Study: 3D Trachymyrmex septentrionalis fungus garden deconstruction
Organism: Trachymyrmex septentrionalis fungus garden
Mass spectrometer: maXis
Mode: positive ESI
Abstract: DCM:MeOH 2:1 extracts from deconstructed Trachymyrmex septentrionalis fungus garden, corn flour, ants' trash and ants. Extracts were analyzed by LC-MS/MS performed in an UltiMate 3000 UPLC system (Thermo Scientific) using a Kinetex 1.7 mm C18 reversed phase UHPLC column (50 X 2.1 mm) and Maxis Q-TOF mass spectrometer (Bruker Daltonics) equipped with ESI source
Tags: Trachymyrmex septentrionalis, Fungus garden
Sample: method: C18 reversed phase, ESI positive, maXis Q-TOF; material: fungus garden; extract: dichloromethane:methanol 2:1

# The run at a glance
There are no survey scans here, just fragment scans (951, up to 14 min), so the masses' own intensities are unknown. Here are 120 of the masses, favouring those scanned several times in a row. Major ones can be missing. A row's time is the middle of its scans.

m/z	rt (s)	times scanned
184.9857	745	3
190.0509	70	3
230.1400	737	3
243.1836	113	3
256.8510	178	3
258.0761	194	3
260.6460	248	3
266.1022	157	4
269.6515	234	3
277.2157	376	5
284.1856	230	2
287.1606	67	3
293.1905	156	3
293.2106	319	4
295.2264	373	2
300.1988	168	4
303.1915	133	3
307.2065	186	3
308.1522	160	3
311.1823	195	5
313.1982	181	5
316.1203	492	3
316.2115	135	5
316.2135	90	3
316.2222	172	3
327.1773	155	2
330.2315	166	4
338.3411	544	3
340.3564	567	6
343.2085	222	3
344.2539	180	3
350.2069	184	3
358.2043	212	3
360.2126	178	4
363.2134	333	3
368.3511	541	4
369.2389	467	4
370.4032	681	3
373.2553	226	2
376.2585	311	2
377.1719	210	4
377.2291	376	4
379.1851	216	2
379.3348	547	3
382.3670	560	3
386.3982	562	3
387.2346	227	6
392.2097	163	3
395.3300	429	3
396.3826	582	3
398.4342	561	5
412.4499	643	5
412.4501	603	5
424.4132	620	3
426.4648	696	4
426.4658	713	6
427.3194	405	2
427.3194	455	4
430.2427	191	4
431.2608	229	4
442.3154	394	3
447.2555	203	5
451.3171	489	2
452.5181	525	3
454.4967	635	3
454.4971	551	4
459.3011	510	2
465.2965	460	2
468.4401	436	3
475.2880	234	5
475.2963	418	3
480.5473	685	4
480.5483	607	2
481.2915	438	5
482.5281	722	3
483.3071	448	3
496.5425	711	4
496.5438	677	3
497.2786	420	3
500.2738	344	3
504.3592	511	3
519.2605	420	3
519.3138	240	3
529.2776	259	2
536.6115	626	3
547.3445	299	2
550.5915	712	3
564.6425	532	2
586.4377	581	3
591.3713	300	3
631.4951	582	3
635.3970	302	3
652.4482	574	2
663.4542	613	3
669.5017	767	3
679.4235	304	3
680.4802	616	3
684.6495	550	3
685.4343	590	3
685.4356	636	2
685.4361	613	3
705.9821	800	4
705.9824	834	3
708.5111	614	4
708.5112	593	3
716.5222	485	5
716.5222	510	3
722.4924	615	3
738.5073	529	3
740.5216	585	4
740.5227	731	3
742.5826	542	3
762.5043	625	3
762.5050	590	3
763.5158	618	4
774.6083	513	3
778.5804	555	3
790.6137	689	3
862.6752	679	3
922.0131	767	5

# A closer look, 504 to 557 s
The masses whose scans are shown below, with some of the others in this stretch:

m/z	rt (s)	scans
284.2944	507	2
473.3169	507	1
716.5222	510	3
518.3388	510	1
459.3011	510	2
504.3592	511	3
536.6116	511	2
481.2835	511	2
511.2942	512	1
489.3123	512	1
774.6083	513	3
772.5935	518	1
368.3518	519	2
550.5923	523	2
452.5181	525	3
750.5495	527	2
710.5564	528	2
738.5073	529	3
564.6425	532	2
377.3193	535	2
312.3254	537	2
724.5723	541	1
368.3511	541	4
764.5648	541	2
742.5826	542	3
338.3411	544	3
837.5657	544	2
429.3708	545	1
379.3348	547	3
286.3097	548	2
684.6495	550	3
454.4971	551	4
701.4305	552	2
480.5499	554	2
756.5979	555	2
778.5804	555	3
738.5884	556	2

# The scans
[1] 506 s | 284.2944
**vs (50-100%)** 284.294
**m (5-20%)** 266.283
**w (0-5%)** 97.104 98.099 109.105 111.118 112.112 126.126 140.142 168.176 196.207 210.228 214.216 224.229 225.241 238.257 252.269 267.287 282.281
Composition C18H38NO+; not identified further. A better scan would help confirm this.

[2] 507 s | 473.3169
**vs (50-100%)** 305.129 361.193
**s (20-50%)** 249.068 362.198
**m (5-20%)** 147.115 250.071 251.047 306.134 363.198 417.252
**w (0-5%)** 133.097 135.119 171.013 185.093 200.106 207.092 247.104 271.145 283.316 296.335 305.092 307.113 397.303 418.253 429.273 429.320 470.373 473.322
Likely formula C29H45O3P ([M+H]+, ion C29H46O3P+). A better scan would help confirm this. (p = 0.85).
Assigned peaks: m/z 473.322 C29H46O3P+ (precursor); m/z 361.193 C21H30O3P+; m/z 305.129 C17H22O3P+; m/z 249.068 C13H14O3P+
Chance of each structure for C29H45O3P [M+H]+: bis(2,4-ditert-butylphenyl) methyl phosphite, COP(Oc1ccc(C(C)(C)C)cc1C(C)(C)C)Oc1ccc(C(C)(C)C)cc1C(C)(C)C 0.24; CC(C)(C)c1ccc(OP(C)(=O)Oc2ccc(C(C)(C)C)cc2C(C)(C)C)c(C(C)(C)C)c1 0.07; Cc1cc(C(C)(C)C)c(OP(O)Oc2ccc(C(C)(C)C)cc2C(C)(C)C)c(C(C)(C)C)c1 0.03; not listed 0.66

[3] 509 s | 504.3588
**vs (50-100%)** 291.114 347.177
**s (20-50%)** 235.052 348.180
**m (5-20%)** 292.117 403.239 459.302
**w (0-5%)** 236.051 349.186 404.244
Tentatively bis(2,4-ditert-butylphenyl) ethyl phosphite, CCOP(Oc1ccc(C(C)(C)C)cc1C(C)(C)C)Oc1ccc(C(C)(C)C)cc1C(C)(C)C (C30H47O3P, [M+NH4]+). A better scan would help confirm this. (p = 0.58).
Assigned peaks: m/z 459.302 C28H44O3P+ (loss of C2H7N); m/z 403.239 C24H36O3P+; m/z 347.177 C20H28O3P+; m/z 291.114 C16H20O3P+; m/z 235.052 C12H12O3P+
Chance of each structure for C30H47O3P [M+NH4]+: bis(2,4-ditert-butylphenyl) ethyl phosphite, CCOP(Oc1ccc(C(C)(C)C)cc1C(C)(C)C)Oc1ccc(C(C)(C)C)cc1C(C)(C)C 0.58; not listed 0.42

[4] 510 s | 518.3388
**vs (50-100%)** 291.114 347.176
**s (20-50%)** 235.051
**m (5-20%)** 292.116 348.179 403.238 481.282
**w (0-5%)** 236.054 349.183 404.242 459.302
Likely formula C30H45O4P ([M+NH4]+, ion C30H49NO4P+).

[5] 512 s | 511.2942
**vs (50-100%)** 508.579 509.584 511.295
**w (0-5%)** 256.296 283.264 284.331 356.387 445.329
Composition C29H45NaO4P+; not identified further. This ion alone may not settle the call. Some main peaks are unassigned, so the spectrum may be mixed.

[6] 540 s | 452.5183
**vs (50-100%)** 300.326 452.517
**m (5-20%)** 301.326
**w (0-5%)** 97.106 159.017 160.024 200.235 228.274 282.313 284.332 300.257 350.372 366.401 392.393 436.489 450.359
Tentative composition C31H66N+.

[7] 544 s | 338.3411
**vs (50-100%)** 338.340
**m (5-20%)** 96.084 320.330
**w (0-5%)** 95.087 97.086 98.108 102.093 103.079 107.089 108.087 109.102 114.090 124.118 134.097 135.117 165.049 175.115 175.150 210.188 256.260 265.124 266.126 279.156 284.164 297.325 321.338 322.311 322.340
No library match. No confident formula. Small ions: 135.117 C10H15+, 134.097 C9H12N+, 109.102 C8H13+.

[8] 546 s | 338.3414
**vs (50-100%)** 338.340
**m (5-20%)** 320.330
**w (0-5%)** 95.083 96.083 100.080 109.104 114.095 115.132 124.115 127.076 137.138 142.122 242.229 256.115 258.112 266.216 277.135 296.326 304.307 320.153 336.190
Tentative composition C22H44NO+.

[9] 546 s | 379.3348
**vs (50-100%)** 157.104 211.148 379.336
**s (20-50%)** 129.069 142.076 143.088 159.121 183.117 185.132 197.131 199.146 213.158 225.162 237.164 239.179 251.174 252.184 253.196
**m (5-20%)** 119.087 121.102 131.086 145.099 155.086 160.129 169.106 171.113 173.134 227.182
Tentative composition C28H43+. A better scan would help confirm this.

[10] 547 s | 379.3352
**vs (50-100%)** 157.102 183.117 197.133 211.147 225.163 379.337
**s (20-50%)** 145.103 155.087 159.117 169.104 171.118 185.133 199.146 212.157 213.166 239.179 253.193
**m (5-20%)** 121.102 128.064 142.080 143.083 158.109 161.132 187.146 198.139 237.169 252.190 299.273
Likely formula C28H46O2 ([M+H-2H2O]+, ion C28H43+). (p = 0.80). Class: Steroids and steroid derivatives.
Assigned peaks: m/z 379.337 C28H43+ (precursor); m/z 299.273 C22H35+ (loss of C6H8); m/z 252.190 C19H24+•; m/z 225.163 C17H21+; m/z 213.166 C16H21+; m/z 212.157 C16H20+•; m/z 197.133 C15H17+; m/z 185.133 C14H17+; m/z 183.117 C14H15+; m/z 171.118 C13H15+; m/z 161.132 C12H17+; m/z 159.117 C12H15+; m/z 158.109 C12H14+•; m/z 157.102 C12H13+; m/z 121.102 C9H13+

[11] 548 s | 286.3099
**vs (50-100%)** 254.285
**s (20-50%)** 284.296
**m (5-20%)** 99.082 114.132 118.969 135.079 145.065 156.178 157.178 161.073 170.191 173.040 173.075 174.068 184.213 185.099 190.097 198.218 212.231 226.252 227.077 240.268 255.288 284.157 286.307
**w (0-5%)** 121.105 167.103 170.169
Composition C18H40NO+; not identified further. (p = 0.96).
Assigned peaks: m/z 254.285 C17H36N+ (loss of CH4O); m/z 240.268 C16H34N+ (loss of C2H6O); m/z 226.252 C15H32N+ (loss of C3H8O); m/z 170.191 C11H24N+

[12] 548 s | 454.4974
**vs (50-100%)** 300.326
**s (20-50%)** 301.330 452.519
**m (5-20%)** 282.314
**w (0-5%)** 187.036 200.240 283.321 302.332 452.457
Tentative composition C30H64NO+. (p = 0.81).
Assigned peaks: m/z 300.326 C19H42NO+

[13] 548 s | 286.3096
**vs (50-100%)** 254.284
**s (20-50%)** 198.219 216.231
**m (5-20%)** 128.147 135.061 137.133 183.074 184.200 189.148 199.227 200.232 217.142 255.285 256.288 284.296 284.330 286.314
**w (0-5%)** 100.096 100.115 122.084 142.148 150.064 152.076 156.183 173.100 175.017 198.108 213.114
Likely formula C18H39NO ([M+H]+, ion C18H40NO+). A better scan would help confirm this. (p = 0.91).
Assigned peaks: m/z 286.314 C18H40NO+ (precursor); m/z 254.284 C17H36N+ (loss of CH4O); m/z 137.133 C10H17+

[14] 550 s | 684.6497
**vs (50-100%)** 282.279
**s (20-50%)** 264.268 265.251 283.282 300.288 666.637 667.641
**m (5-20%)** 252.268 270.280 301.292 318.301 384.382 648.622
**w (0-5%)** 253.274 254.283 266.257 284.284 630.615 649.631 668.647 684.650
Tentative composition C42H86NO5+. The call may need more than this one scan. (p = 0.55).
Assigned peaks: m/z 684.650 C42H86NO5+ (precursor); m/z 666.637 C42H84NO4+ (loss of H2O); m/z 318.301 C18H40NO3+; m/z 282.279 C18H36NO+; m/z 270.280 C17H36NO+; m/z 264.268 C18H34N+

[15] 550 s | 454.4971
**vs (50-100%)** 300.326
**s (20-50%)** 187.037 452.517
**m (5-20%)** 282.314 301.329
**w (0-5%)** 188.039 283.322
Tentative composition C30H64NO+. (p = 0.81).
Assigned peaks: m/z 300.326 C19H42NO+

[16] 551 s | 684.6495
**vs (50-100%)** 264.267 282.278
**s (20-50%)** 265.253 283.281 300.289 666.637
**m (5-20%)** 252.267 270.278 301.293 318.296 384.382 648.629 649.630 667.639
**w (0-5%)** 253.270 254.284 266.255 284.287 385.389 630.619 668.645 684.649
Tentative composition C42H86NO5+. The call may need more than this one scan.

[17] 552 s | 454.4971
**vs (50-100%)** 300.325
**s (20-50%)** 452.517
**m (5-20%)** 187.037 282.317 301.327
Tentative composition C30H64NO+. (p = 0.81).
Assigned peaks: m/z 300.325 C19H42NO+; m/z 282.317 C19H40N+

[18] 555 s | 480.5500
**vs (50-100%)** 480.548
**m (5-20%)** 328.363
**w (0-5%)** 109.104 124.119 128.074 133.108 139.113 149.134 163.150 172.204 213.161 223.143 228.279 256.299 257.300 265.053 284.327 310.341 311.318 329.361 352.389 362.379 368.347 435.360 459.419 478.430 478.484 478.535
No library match. No confident formula. Small ions: 163.150 C12H19+, 149.134 C11H17+, 139.113 C9H15O+.

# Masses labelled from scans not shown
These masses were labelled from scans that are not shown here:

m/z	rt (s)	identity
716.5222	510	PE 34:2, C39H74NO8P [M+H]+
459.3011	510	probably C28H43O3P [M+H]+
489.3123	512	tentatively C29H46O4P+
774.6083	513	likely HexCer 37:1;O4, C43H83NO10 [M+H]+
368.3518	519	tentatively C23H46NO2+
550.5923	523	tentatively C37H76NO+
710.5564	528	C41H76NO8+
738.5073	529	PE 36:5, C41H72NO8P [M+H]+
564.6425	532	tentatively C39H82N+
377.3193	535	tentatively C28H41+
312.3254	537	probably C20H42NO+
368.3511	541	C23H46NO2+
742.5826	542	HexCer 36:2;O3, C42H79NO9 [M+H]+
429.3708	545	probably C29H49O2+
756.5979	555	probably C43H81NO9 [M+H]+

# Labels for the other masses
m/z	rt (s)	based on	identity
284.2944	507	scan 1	probably C18H38NO+
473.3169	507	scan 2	probably C29H45O3P [M+H]+
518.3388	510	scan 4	probably C30H45O4P [M+NH4]+
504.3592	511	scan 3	tentatively bis(2,4-ditert-butylphenyl) ethyl phosphite, C30H47O3P [M+NH4]+, usually a lab contaminant
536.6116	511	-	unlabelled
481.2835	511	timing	probably [M+Na]+ of the molecule that gives 459.3011 (C28H43O3P)
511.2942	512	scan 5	probably C29H45NaO4P+ (the spectrum may be mixed)
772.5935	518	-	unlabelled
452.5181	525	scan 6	tentatively C31H66N+
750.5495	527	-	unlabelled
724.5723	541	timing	probably [M+H-H2O]+ of the molecule that gives 742.5826 (HexCer 36:2;O3)
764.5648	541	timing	probably [M+Na]+ of the molecule that gives 742.5826 (HexCer 36:2;O3)
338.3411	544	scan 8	tentatively C22H44NO+
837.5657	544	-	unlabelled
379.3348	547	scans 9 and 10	probably C28H46O2 [M+H-2H2O]+
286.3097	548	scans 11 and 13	probably C18H39NO [M+H]+
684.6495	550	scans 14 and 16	tentatively C42H86NO5+
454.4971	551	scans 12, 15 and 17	tentatively C30H64NO+
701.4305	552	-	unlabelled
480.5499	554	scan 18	unlabelled
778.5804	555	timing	probably [M+Na]+ of the molecule that gives 756.5979 (C43H81NO9)
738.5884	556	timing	probably [M+H-H2O]+ of the molecule that gives 756.5979 (C43H81NO9)

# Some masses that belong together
- At 510 s, 2 masses probably come from one molecule, C28H43O3P: 459.3011 [M+H]+ and 481.2835 [M+Na]+.
- At 542 s, 3 masses probably come from one molecule, HexCer 36:2;O3 (C42H79NO9): 742.5826 [M+H]+, 764.5648 [M+Na]+ and 724.5723 [M+H-H2O]+.
- At 555 s, 3 masses probably come from one molecule, C43H81NO9: 756.5979 [M+H]+, 778.5804 [M+Na]+ and 738.5884 [M+H-H2O]+.